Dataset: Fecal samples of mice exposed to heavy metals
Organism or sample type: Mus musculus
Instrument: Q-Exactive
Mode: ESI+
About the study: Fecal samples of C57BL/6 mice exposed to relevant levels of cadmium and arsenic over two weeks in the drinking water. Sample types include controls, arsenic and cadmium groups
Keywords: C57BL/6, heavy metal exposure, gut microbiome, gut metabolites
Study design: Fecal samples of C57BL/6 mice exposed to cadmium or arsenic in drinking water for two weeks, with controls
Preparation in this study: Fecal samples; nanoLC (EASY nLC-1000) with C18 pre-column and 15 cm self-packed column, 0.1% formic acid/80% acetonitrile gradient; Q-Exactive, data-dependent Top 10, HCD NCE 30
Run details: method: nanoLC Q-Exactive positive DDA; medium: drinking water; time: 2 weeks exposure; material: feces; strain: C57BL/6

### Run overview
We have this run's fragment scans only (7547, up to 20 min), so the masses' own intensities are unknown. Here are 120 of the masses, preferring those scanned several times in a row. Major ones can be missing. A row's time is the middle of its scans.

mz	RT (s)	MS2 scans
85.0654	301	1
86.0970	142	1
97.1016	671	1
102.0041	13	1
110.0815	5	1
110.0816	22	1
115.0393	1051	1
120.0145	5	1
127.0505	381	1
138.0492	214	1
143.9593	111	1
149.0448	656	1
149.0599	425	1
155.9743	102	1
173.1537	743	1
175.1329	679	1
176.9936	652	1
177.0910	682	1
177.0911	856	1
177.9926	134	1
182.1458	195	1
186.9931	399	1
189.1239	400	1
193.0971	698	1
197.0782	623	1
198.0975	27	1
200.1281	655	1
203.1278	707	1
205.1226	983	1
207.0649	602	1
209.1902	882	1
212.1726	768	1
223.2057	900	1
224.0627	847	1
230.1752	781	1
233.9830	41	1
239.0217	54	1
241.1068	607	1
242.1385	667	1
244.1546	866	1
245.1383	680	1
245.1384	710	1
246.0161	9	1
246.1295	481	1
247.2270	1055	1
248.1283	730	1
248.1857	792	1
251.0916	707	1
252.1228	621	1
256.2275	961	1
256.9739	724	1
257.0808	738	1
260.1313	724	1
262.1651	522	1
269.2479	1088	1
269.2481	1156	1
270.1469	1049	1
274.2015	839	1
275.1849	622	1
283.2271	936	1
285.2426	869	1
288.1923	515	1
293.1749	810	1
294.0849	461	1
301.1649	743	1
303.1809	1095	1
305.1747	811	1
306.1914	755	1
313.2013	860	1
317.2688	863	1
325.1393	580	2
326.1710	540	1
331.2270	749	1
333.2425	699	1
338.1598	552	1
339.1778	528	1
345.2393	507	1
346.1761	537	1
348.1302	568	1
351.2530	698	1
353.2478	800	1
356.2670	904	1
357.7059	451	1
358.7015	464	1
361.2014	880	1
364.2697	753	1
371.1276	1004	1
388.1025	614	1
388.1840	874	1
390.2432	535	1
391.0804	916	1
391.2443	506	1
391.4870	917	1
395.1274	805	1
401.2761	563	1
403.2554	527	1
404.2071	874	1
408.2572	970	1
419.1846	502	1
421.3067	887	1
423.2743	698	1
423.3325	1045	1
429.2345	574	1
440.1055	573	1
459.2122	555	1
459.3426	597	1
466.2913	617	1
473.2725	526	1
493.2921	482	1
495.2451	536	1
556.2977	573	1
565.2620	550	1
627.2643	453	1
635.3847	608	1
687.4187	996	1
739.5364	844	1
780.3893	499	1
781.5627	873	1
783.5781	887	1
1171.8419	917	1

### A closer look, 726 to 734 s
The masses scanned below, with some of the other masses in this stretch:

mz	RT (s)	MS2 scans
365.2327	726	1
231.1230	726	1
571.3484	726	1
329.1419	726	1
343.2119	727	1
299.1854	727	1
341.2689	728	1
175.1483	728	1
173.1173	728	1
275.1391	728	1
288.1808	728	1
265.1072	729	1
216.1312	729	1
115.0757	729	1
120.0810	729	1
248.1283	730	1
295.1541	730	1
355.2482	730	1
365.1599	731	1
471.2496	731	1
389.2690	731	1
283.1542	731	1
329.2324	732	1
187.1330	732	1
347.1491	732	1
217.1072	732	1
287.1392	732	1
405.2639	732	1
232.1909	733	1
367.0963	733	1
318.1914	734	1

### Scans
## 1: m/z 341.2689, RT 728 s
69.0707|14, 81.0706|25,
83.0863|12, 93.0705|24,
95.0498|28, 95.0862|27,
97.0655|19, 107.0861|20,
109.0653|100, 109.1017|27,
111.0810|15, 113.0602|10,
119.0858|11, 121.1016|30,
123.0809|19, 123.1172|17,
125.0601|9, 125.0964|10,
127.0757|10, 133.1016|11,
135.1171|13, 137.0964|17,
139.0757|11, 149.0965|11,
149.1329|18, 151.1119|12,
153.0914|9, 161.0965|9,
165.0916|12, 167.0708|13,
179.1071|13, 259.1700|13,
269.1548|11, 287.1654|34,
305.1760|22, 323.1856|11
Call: The ion is C20H37O4+. Confidence 1.00.
Assigned peaks:
- 69.0707: C5H9+
- 81.0706: C6H9+
- 83.0863: C6H11+
- 93.0705: C7H9+
- 95.0498: C6H7O+
- 95.0862: C7H11+
- 97.0655: C6H9O+
- 107.0861: C8H11+
- 109.0653: C7H9O+
- 109.1017: C8H13+
- 111.0810: C7H11O+
- 113.0602: C6H9O2+
- 119.0858: C9H11+
- 121.1016: C9H13+
- 123.0809: C8H11O+
- 123.1172: C9H15+
- 125.0601: C7H9O2+
- 125.0964: C8H13O+
- 127.0757: C7H11O2+
- 133.1016: C10H13+
- 135.1171: C10H15+
- 137.0964: C9H13O+
- 139.0757: C8H11O2+
- 149.0965: C10H13O+
- 149.1329: C11H17+
- 151.1119: C10H15O+
- 153.0914: C9H13O2+
- 161.0965: C11H13O+
- 165.0916: C10H13O2+
- 167.0708: C9H11O3+
- 179.1071: C11H15O2+

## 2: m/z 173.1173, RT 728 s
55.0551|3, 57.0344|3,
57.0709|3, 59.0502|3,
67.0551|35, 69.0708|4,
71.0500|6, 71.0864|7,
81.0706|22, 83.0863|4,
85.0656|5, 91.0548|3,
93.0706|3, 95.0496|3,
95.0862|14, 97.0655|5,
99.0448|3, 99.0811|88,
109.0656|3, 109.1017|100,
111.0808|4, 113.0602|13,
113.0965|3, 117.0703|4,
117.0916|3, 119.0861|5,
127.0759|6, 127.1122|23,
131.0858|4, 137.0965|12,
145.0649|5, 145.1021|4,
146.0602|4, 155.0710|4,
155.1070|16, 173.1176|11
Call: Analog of FA 9:2; mass difference +18.0106, +H2O. (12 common, 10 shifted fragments) Ion formula C9H17O3+. Suggests water added: a hydrated form, or a less dehydrated ion of the same compound. The link is tentative.
Assigned peaks:
- 55.0551: C4H7+
- 57.0344: C3H5O+
- 57.0709: C4H9+
- 59.0502: C3H7O+
- 67.0551: C5H7+
- 69.0708: C5H9+
- 71.0500: C4H7O+
- 81.0706: C6H9+ loss of C3H8O3
- 83.0863: C6H11+ loss of C3H6O3
- 85.0656: C5H9O+ loss of C4H8O2
- 91.0548: C7H7+
- 93.0706: C7H9+
- 95.0496: C6H7O+
- 95.0862: C7H11+ loss of C2H6O3
- 97.0655: C6H9O+ loss of C3H8O2
- 99.0448: C5H7O2+ loss of C4H10O
- 99.0811: C6H11O+ loss of C3H6O2
- 109.0656: C7H9O+
- 109.1017: C8H13+ loss of CH2O2 + H2O
- 111.0808: C7H11O+ loss of C2H6O2
- 113.0602: C6H9O2+ loss of C3H8O
- 113.0965: C7H13O+ loss of C2H4O2
- 117.0916: C6H13O2+ loss of C3H4O
- 119.0861: C9H11+ loss of 3 H2O
- 127.0759: C7H11O2+ loss of C2H6O
- 127.1122: C8H15O+ loss of CH2O2
- 137.0965: C9H13O+ loss of 2 H2O
- 155.1070: C9H15O2+ loss of H2O
- 173.1176: C9H17O3+ (precursor)

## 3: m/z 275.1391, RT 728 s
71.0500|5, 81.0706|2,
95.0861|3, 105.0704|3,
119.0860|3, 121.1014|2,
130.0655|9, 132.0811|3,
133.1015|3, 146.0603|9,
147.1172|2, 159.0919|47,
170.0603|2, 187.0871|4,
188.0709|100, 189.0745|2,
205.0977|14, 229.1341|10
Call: Likely formula C15H18N2O3 ([M+H]+, ion C15H19N2O3+). Confidence 0.98. Likely class: Carboxylic acids and derivatives.
Possible structures for C15H18N2O3 [M+H]+ (probability):
- 3-(1H-indol-3-yl)-2-(2-methylpropanamido)propanoic acid, CC(C)C(=O)NC(Cc1c[nH]c2ccccc12)C(=O)O 0.07
- C4:0 N-Acyl Tryptophan, CCCC(=O)NC(Cc1c[nH]c2ccccc12)C(=O)O (in silico) 0.05
- something else 0.88
Assigned peaks:
- 71.0500: C4H7O+
- 130.0655: C9H8N+
- 146.0603: C9H8NO+
- 159.0919: C10H11N2+
- 187.0871: C11H11N2O+ loss of C4H8O2
- 188.0709: C11H10NO2+ loss of C4H9NO
- 205.0977: C11H13N2O2+ loss of C4H6O
- 229.1341: C14H17N2O+ loss of CH2O2

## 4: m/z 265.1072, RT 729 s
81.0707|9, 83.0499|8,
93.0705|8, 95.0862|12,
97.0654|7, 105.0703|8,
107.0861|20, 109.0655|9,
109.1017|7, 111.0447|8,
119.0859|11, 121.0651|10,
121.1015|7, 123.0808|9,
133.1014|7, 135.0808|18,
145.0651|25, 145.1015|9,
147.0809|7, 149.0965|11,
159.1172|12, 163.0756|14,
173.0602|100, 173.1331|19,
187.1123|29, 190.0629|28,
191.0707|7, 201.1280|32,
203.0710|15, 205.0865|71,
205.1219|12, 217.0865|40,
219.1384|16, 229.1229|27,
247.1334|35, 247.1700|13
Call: The ion is C14H17O5+. Confidence 0.97.
Assigned peaks:
- 81.0707: C6H9+
- 83.0499: C5H7O+
- 93.0705: C7H9+
- 95.0862: C7H11+
- 97.0654: C6H9O+
- 105.0703: C8H9+
- 107.0861: C8H11+
- 109.0655: C7H9O+
- 109.1017: C8H13+
- 111.0447: C6H7O2+
- 119.0859: C9H11+
- 121.0651: C8H9O+
- 121.1015: C9H13+
- 123.0808: C8H11O+
- 133.1014: C10H13+
- 135.0808: C9H11O+
- 145.0651: C10H9O+
- 145.1015: C11H13+
- 147.0809: C10H11O+
- 149.0965: C10H13O+
- 159.1172: C12H15+
- 163.0756: C10H11O2+
- 173.0602: C11H9O2+ loss of C3H8O3
- 187.1123: C13H15O+ loss of CH2O4
- 190.0629: C11H10O3+•
- 191.0707: C11H11O3+ loss of C3H6O2
- 203.0710: C12H11O3+ loss of C2H6O2
- 205.0865: C12H13O3+ loss of C2H4O2
- 217.0865: C13H13O3+ loss of CH4O2

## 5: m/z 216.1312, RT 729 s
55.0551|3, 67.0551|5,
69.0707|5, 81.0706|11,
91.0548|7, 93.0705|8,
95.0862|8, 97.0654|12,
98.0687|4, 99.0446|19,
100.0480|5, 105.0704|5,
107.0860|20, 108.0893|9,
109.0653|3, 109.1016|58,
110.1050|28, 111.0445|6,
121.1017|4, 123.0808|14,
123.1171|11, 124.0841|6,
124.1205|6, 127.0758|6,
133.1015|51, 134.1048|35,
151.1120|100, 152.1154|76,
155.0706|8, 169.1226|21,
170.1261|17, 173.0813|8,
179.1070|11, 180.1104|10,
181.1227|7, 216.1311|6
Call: Likely formula C11H18O4 ([M+H]+, ion C11H19O4+). The selected precursor is its M+1 isotope peak. Confidence 0.79.

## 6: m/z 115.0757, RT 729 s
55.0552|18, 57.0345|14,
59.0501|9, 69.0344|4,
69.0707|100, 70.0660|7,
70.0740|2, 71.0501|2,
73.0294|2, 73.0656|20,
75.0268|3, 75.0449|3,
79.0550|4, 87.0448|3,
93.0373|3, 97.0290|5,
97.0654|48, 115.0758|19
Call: Level 3: related to the [M+H]+ ion of Mevalolactone, CC1(O)CCOC(=O)C1, with -O (-15.9949 Da). 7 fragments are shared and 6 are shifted. That gives C6H10O2 ([M+H]+). Likely change: one oxygen fewer (a deoxy form). The formula is firmer than the structure.
Assigned peaks:
- 55.0552: C4H7+ loss of C2H4O2
- 59.0501: C3H7O+ loss of C3H4O
- 69.0344: C4H5O+ loss of C2H6O
- 69.0707: C5H9+ loss of CH2O2
- 71.0501: C4H7O+ loss of C2H4O
- 73.0656: C4H9O+ loss of C2H2O
- 79.0550: C6H7+ loss of 2 H2O
- 87.0448: C4H7O2+ loss of C2H4
- 97.0654: C6H9O+ loss of H2O
- 115.0758: C6H11O2+ (precursor)

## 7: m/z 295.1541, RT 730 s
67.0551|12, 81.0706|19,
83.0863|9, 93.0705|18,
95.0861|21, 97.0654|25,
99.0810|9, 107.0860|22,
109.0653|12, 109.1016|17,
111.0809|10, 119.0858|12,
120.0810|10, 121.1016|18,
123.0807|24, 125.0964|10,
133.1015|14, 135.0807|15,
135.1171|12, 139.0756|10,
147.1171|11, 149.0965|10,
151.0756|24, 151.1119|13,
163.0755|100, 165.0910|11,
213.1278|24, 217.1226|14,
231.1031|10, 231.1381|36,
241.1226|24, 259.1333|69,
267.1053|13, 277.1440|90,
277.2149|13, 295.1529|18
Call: C16H23O5+ fits the precursor's mass; [M+H]+ of C16H22O5. Structure not assigned.
Assigned peaks:
- 67.0551: C5H7+
- 81.0706: C6H9+
- 83.0863: C6H11+
- 93.0705: C7H9+
- 95.0861: C7H11+
- 97.0654: C6H9O+
- 99.0810: C6H11O+
- 107.0860: C8H11+
- 109.0653: C7H9O+
- 109.1016: C8H13+
- 111.0809: C7H11O+
- 119.0858: C9H11+
- 121.1016: C9H13+
- 123.0807: C8H11O+
- 125.0964: C8H13O+
- 133.1015: C10H13+
- 135.0807: C9H11O+
- 135.1171: C10H15+
- 139.0756: C8H11O2+
- 147.1171: C11H15+
- 149.0965: C10H13O+
- 151.0756: C9H11O2+
- 151.1119: C10H15O+
- 163.0755: C10H11O2+
- 165.0910: C10H13O2+
- 213.1278: C15H17O+
- 217.1226: C14H17O2+ loss of C2H6O3
- 231.1031: C14H15O3+
- 231.1381: C15H19O2+ loss of CH2O2 + H2O
- 241.1226: C16H17O2+ loss of 3 H2O
- 259.1333: C16H19O3+ loss of 2 H2O
- 277.1440: C16H21O4+ loss of H2O
- 295.1529: C16H23O5+ (precursor)

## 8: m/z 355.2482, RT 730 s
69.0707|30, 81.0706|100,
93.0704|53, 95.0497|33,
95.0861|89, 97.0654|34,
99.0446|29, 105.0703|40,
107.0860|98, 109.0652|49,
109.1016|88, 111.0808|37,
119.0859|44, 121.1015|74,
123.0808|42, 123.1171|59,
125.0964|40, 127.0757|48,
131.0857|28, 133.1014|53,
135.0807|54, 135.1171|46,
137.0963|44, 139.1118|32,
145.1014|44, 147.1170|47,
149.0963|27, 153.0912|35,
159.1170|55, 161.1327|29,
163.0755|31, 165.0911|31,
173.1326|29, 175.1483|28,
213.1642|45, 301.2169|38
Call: Ion formula probably C20H35O5+. Confidence 0.80.
Assigned peaks:
- 69.0707: C5H9+
- 81.0706: C6H9+
- 93.0704: C7H9+
- 95.0497: C6H7O+
- 95.0861: C7H11+
- 97.0654: C6H9O+
- 99.0446: C5H7O2+
- 105.0703: C8H9+
- 107.0860: C8H11+
- 109.0652: C7H9O+
- 109.1016: C8H13+
- 111.0808: C7H11O+
- 119.0859: C9H11+
- 121.1015: C9H13+
- 123.0808: C8H11O+
- 123.1171: C9H15+
- 125.0964: C8H13O+
- 127.0757: C7H11O2+
- 131.0857: C10H11+
- 133.1014: C10H13+
- 135.0807: C9H11O+
- 135.1171: C10H15+
- 137.0963: C9H13O+
- 139.1118: C9H15O+
- 145.1014: C11H13+
- 147.1170: C11H15+
- 149.0963: C10H13O+
- 153.0912: C9H13O2+
- 159.1170: C12H15+
- 161.1327: C12H17+
- 163.0755: C10H11O2+
- 165.0911: C10H13O2+
- 173.1326: C13H17+
- 175.1483: C13H19+
- 301.2169: C20H29O2+ loss of 3 H2O

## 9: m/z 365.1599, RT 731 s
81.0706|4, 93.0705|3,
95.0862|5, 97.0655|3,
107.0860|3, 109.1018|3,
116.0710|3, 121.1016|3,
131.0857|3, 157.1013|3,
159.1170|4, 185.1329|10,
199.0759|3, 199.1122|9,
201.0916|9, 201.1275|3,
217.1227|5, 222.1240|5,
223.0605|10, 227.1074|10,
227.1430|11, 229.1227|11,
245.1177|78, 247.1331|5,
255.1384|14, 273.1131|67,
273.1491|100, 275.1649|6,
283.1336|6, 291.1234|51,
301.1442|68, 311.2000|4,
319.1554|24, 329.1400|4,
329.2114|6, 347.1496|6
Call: Likely formula C19H24O7 ([M+H]+, ion C19H25O7+). Confidence 0.87.
Assigned peaks:
- 95.0862: C7H11+
- 159.1170: C12H15+
- 185.1329: C14H17+
- 199.1122: C14H15O+
- 201.0916: C13H13O2+
- 217.1227: C14H17O2+
- 223.0605: C11H11O5+
- 227.1074: C15H15O2+
- 227.1430: C16H19O+
- 229.1227: C15H17O2+
- 245.1177: C15H17O3+
- 247.1331: C15H19O3+
- 255.1384: C17H19O2+
- 273.1131: C16H17O4+ loss of C3H8O3
- 273.1491: C17H21O3+ loss of C2H4O4
- 275.1649: C17H23O3+ loss of C2H2O4
- 283.1336: C18H19O3+
- 291.1234: C16H19O5+ loss of C3H6O2
- 301.1442: C18H21O4+ loss of CH2O2 + H2O
- 319.1554: C18H23O5+ loss of CH2O2
- 329.1400: C19H21O5+ loss of 2 H2O
- 347.1496: C19H23O6+ loss of H2O

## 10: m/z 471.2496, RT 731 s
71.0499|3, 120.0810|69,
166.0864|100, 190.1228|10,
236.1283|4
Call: The ion is C26H35N2O6+. Confidence 1.00. Likely class: Carboxylic acids and derivatives.
Assigned peaks:
- 120.0810: C8H10N+
- 166.0864: C9H12NO2+
- 190.1228: C12H16NO+
- 236.1283: C13H18NO3+

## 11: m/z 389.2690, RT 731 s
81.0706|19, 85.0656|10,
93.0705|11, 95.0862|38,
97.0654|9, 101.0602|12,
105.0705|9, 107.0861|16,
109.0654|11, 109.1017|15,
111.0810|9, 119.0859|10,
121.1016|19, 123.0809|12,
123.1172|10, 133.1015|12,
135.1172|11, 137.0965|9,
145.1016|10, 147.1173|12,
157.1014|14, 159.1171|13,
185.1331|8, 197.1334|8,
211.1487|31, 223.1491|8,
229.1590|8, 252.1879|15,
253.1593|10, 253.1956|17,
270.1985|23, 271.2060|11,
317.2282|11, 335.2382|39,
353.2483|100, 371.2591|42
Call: Likely formula C24H40O6 ([M+H-2H2O]+, ion C24H37O4+). Confidence 0.81. Likely class: Steroids and steroid derivatives.
Possible structures (probability):
- 3beta,7alpha,12alpha-Trihydroxychol-5-en-24-oic Acid, CC(CCC(=O)O)C1CCC2C3C(O)C=C4CC(O)CCC4(C)C3CC(O)C12C as [M+H-H2O]+ 0.11
- CC(CCC(=O)O)C1CCC2C3C(O)C(O)C4CC(O)CCC4(C)C3CC(O)C12C as [M+H-2H2O]+ 0.05
- CC(CCC(=O)O)C1CCC2C3C(=O)C(O)C4CC(O)CCC4(C)C3CCC12C as [M+H-H2O]+ 0.04
- something else 0.80
Assigned peaks:
- 81.0706: C6H9+
- 85.0656: C5H9O+
- 93.0705: C7H9+
- 95.0862: C7H11+
- 97.0654: C6H9O+
- 101.0602: C5H9O2+
- 105.0705: C8H9+
- 107.0861: C8H11+
- 109.0654: C7H9O+
- 109.1017: C8H13+
- 111.0810: C7H11O+
- 119.0859: C9H11+
- 121.1016: C9H13+
- 123.0809: C8H11O+
- 123.1172: C9H15+
- 133.1015: C10H13+
- 135.1172: C10H15+
- 137.0965: C9H13O+
- 145.1016: C11H13+
- 147.1173: C11H15+
- 157.1014: C12H13+
- 159.1171: C12H15+
- 185.1331: C14H17+
- 197.1334: C15H17+
- 211.1487: C16H19+
- 229.1590: C16H21O+
- 252.1879: C19H24+•
- 253.1956: C19H25+
- 270.1985: C19H26O+•
- 271.2060: C19H27O+
- 317.2282: C24H29+
- 335.2382: C24H31O+ loss of 3 H2O
- 353.2483: C24H33O2+ loss of 2 H2O
- 371.2591: C24H35O3+ loss of H2O

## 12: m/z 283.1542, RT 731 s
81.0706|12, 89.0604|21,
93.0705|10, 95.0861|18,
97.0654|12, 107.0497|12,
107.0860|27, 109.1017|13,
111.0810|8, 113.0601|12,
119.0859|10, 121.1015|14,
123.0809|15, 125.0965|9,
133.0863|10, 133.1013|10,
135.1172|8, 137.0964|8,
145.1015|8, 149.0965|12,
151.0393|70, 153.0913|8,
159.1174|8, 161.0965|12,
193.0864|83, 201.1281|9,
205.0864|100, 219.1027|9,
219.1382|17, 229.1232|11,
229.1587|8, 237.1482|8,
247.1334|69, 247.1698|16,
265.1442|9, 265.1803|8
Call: The ion is C15H23O5+. Confidence 0.99.
Assigned peaks:
- 81.0706: C6H9+
- 89.0604: C4H9O2+
- 93.0705: C7H9+
- 95.0861: C7H11+
- 97.0654: C6H9O+
- 107.0497: C7H7O+
- 107.0860: C8H11+
- 109.1017: C8H13+
- 111.0810: C7H11O+
- 113.0601: C6H9O2+
- 119.0859: C9H11+
- 121.1015: C9H13+
- 123.0809: C8H11O+
- 125.0965: C8H13O+
- 133.0863: C6H13O3+
- 133.1013: C10H13+
- 135.1172: C10H15+
- 137.0964: C9H13O+
- 145.1015: C11H13+
- 149.0965: C10H13O+
- 151.0393: C8H7O3+
- 153.0913: C9H13O2+
- 159.1174: C12H15+
- 161.0965: C11H13O+
- 193.0864: C11H13O3+ loss of C4H10O2
- 201.1281: C14H17O+
- 205.0864: C12H13O3+
- 219.1027: C13H15O3+
- 219.1382: C14H19O2+ loss of CH2O2 + H2O
- 229.1232: C15H17O2+ loss of 3 H2O
- 247.1334: C15H19O3+ loss of 2 H2O
- 265.1442: C15H21O4+ loss of H2O

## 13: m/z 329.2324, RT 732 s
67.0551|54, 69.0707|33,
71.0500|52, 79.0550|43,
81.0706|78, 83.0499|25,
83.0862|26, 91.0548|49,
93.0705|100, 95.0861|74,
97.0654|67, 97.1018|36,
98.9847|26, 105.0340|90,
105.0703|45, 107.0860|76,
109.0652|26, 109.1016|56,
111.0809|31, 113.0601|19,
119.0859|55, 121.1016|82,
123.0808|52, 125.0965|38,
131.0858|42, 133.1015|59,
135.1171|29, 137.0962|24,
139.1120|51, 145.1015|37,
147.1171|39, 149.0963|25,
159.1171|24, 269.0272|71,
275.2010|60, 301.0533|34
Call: The ion is C18H33O5+. Confidence 0.99.
Assigned peaks:
- 67.0551: C5H7+
- 69.0707: C5H9+
- 71.0500: C4H7O+
- 79.0550: C6H7+
- 81.0706: C6H9+
- 83.0499: C5H7O+
- 83.0862: C6H11+
- 91.0548: C7H7+
- 93.0705: C7H9+
- 95.0861: C7H11+
- 97.0654: C6H9O+
- 97.1018: C7H13+
- 105.0340: C7H5O+
- 105.0703: C8H9+
- 107.0860: C8H11+
- 109.0652: C7H9O+
- 109.1016: C8H13+
- 111.0809: C7H11O+
- 113.0601: C6H9O2+
- 119.0859: C9H11+
- 121.1016: C9H13+
- 123.0808: C8H11O+
- 125.0965: C8H13O+
- 131.0858: C10H11+
- 133.1015: C10H13+
- 135.1171: C10H15+
- 137.0962: C9H13O+
- 139.1120: C9H15O+
- 145.1015: C11H13+
- 147.1171: C11H15+
- 149.0963: C10H13O+
- 159.1171: C12H15+
- 275.2010: C18H27O2+ loss of 3 H2O

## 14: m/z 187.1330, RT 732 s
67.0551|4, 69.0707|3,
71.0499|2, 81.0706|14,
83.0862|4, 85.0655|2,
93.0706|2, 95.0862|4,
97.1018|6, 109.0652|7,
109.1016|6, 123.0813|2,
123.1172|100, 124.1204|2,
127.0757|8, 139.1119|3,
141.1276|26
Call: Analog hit: 3-hydroxy-8-undecenoic acid | CCC=CCCCCC(O)CC(=O)O | [M+H]+ | delta -14.0157 | -CH2. (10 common, 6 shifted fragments) Ion C10H19O3+, neutral C10H18O3. Suggests one CH2 fewer (demethylated form or lower homolog). The formula is firmer than the structure.
Assigned peaks:
- 67.0551: C5H7+
- 69.0707: C5H9+
- 71.0499: C4H7O+
- 81.0706: C6H9+
- 83.0862: C6H11+
- 85.0655: C5H9O+
- 93.0706: C7H9+
- 95.0862: C7H11+ loss of C3H8O3
- 97.1018: C7H13+ loss of C3H6O3
- 109.0652: C7H9O+
- 109.1016: C8H13+ loss of C2H6O3
- 123.0813: C8H11O+
- 123.1172: C9H15+ loss of CH2O2 + H2O
- 127.0757: C7H11O2+ loss of C3H8O
- 141.1276: C9H17O+ loss of CH2O2

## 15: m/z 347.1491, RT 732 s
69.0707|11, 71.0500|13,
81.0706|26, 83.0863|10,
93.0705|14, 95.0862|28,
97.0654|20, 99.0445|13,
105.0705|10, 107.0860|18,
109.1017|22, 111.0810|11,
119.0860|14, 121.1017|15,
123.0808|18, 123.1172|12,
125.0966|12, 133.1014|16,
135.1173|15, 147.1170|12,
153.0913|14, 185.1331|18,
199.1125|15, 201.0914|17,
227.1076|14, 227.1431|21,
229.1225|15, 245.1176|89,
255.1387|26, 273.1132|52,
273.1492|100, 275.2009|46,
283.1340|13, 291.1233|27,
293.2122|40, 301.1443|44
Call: Appears at about the same time as scan 9, and the two masses fit one molecule, C19H24O7, as [M+H]+ there and [M+H-H2O]+ here. That would make the ion C19H23O6+.
Assigned peaks:
- 69.0707: C5H9+
- 71.0500: C4H7O+
- 81.0706: C6H9+
- 83.0863: C6H11+
- 93.0705: C7H9+
- 95.0862: C7H11+
- 97.0654: C6H9O+
- 99.0445: C5H7O2+
- 105.0705: C8H9+
- 107.0860: C8H11+
- 109.1017: C8H13+
- 111.0810: C7H11O+
- 119.0860: C9H11+
- 121.1017: C9H13+
- 123.0808: C8H11O+
- 123.1172: C9H15+
- 125.0966: C8H13O+
- 133.1014: C10H13+
- 135.1173: C10H15+
- 147.1170: C11H15+
- 153.0913: C9H13O2+
- 185.1331: C14H17+
- 199.1125: C14H15O+
- 201.0914: C13H13O2+
- 227.1076: C15H15O2+
- 227.1431: C16H19O+
- 229.1225: C15H17O2+
- 245.1176: C15H17O3+
- 255.1387: C17H19O2+ loss of C2H4O4
- 273.1132: C16H17O4+ loss of C3H6O2
- 273.1492: C17H21O3+ loss of C2H2O3
- 283.1340: C18H19O3+ loss of CH2O2 + H2O
- 291.1233: C16H19O5+ loss of C3H4O
- 301.1443: C18H21O4+ loss of CH2O2

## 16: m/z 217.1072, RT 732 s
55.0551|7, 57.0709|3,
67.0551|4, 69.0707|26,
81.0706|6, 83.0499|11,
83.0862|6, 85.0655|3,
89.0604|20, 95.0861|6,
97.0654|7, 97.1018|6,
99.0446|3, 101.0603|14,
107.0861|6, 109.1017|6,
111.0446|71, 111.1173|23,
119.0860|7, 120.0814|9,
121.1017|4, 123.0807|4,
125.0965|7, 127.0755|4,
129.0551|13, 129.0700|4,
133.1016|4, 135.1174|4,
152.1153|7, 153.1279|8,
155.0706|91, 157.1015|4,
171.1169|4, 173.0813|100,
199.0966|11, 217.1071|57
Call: Likely formula C10H16O5 ([M+H]+, ion C10H17O5+). Confidence 0.71.
Assigned peaks:
- 55.0551: C4H7+
- 67.0551: C5H7+
- 69.0707: C5H9+
- 81.0706: C6H9+
- 83.0499: C5H7O+
- 83.0862: C6H11+
- 89.0604: C4H9O2+
- 95.0861: C7H11+
- 97.0654: C6H9O+
- 97.1018: C7H13+
- 101.0603: C5H9O2+
- 107.0861: C8H11+
- 109.1017: C8H13+
- 111.0446: C6H7O2+
- 111.1173: C8H15+
- 119.0860: C9H11+
- 125.0965: C8H13O+ loss of C2H4O4
- 129.0551: C6H9O3+ loss of C4H8O2
- 155.0706: C8H11O3+ loss of C2H6O2
- 173.0813: C8H13O4+ loss of C2H4O
- 199.0966: C10H15O4+ loss of H2O
- 217.1071: C10H17O5+ (precursor)

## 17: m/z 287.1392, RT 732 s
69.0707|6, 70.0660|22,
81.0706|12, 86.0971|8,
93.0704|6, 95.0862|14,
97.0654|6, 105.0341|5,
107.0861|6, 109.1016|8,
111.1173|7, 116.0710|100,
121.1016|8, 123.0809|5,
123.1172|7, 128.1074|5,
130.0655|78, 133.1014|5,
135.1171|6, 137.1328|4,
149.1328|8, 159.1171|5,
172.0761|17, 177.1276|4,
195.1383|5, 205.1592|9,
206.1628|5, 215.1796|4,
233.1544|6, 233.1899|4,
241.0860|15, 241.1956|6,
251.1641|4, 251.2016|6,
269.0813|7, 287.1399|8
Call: Tentatively 1-[3-(1H-indol-3-yl)propanoyl]pyrrolidine-2-carboxylic acid, O=C(O)C1CCCN1C(=O)CCc1c[nH]c2ccccc12 (C16H18N2O3, [M+H]+). Confidence 0.59.
Possible structures for C16H18N2O3 [M+H]+ (probability):
- 1-[3-(1H-indol-3-yl)propanoyl]pyrrolidine-2-carboxylic acid, O=C(O)C1CCCN1C(=O)CCc1c[nH]c2ccccc12 0.59
- something else 0.41
Assigned peaks:
- 69.0707: C5H9+
- 70.0660: C4H8N+
- 81.0706: C6H9+
- 86.0971: C5H12N+
- 93.0704: C7H9+
- 95.0862: C7H11+
- 97.0654: C6H9O+
- 105.0341: C7H5O+
- 107.0861: C8H11+
- 109.1016: C8H13+
- 111.1173: C8H15+
- 116.0710: C5H10NO2+
- 121.1016: C9H13+
- 123.0809: C8H11O+
- 123.1172: C9H15+
- 128.1074: C7H14NO+
- 130.0655: C9H8N+
- 133.1014: C10H13+
- 135.1171: C10H15+
- 159.1171: C12H15+
- 172.0761: C11H10NO+
- 177.1276: C12H17O+
- 241.0860: C15H13O3+ loss of CH6N2
- 287.1399: C16H19N2O3+ (precursor)

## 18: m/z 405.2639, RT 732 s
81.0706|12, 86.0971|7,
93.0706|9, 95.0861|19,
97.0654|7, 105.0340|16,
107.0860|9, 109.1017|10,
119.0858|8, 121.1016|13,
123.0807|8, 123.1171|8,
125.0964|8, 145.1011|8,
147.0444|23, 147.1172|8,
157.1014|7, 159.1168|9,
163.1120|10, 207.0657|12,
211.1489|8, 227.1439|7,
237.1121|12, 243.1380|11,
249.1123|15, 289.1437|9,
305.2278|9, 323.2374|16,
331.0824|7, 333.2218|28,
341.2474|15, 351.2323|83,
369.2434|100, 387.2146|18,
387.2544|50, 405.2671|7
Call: The ion is C24H37O5+. Confidence 1.00. Likely class: Steroids and steroid derivatives.
Assigned peaks:
- 81.0706: C6H9+
- 93.0706: C7H9+
- 95.0861: C7H11+
- 97.0654: C6H9O+
- 105.0340: C7H5O+
- 107.0860: C8H11+
- 109.1017: C8H13+
- 119.0858: C9H11+
- 121.1016: C9H13+
- 123.0807: C8H11O+
- 123.1171: C9H15+
- 125.0964: C8H13O+
- 145.1011: C11H13+
- 147.0444: C9H7O2+
- 147.1172: C11H15+
- 157.1014: C12H13+
- 159.1168: C12H15+
- 163.1120: C11H15O+
- 207.0657: C11H11O4+
- 211.1489: C16H19+
- 227.1439: C16H19O+
- 237.1121: C13H17O4+
- 243.1380: C16H19O2+
- 249.1123: C14H17O4+
- 289.1437: C17H21O4+
- 305.2278: C23H29+
- 323.2374: C23H31O+
- 333.2218: C24H29O+
- 341.2474: C23H33O2+ loss of CH2O2 + H2O
- 351.2323: C24H31O2+ loss of 3 H2O
- 369.2434: C24H33O3+ loss of 2 H2O
- 387.2544: C24H35O4+ loss of H2O
- 405.2671: C24H37O5+ (precursor)

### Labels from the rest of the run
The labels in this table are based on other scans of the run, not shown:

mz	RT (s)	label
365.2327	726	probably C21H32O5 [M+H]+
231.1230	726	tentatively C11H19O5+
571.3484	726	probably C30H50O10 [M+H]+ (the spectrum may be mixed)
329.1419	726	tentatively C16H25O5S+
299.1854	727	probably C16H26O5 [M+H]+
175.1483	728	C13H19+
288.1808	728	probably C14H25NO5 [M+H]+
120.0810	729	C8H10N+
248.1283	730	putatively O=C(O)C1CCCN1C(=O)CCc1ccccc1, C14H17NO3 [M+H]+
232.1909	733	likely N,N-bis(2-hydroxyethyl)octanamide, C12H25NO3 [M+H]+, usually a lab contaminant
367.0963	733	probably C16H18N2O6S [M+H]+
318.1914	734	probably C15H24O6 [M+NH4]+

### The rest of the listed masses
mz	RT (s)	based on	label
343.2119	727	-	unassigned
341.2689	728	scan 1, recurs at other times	C20H37O4+ (perhaps background, or a peak's tail)
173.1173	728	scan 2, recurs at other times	C9H17O3+ (perhaps background, or a peak's tail)
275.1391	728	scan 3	probably C15H18N2O3 [M+H]+
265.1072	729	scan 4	C14H17O5+
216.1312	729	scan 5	perhaps an isotope peak of C11H19O4+
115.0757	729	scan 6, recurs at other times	probably C6H10O2 [M+H]+ (perhaps background, or a peak's tail)
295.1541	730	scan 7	probably C16H22O5 [M+H]+
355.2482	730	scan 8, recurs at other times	tentatively C20H35O5+ (perhaps background, or a peak's tail)
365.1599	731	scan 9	probably C19H24O7 [M+H]+
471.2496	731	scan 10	C26H35N2O6+
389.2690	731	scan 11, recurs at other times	probably C24H40O6 [M+H-2H2O]+ (perhaps background, or a peak's tail)
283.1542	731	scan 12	C15H23O5+
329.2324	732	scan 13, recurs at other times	C18H33O5+ (perhaps background, or a peak's tail)
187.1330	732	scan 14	probably C10H18O3 [M+H]+
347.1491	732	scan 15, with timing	probably [M+H-H2O]+ of the molecule that gives 365.1599 (C19H24O7)
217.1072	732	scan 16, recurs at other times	probably C10H16O5 [M+H]+ (perhaps background, or a peak's tail)
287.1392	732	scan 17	tentatively 1-[3-(1H-indol-3-yl)propanoyl]pyrrolidine-2-carboxylic acid, C16H18N2O3 [M+H]+
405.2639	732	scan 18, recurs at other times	C24H37O5+ (perhaps background, or a peak's tail)

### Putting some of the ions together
- At 731 s, 2 masses probably come from one molecule, C19H24O7: 365.1599 [M+H]+ and 347.1491 [M+H-H2O]+.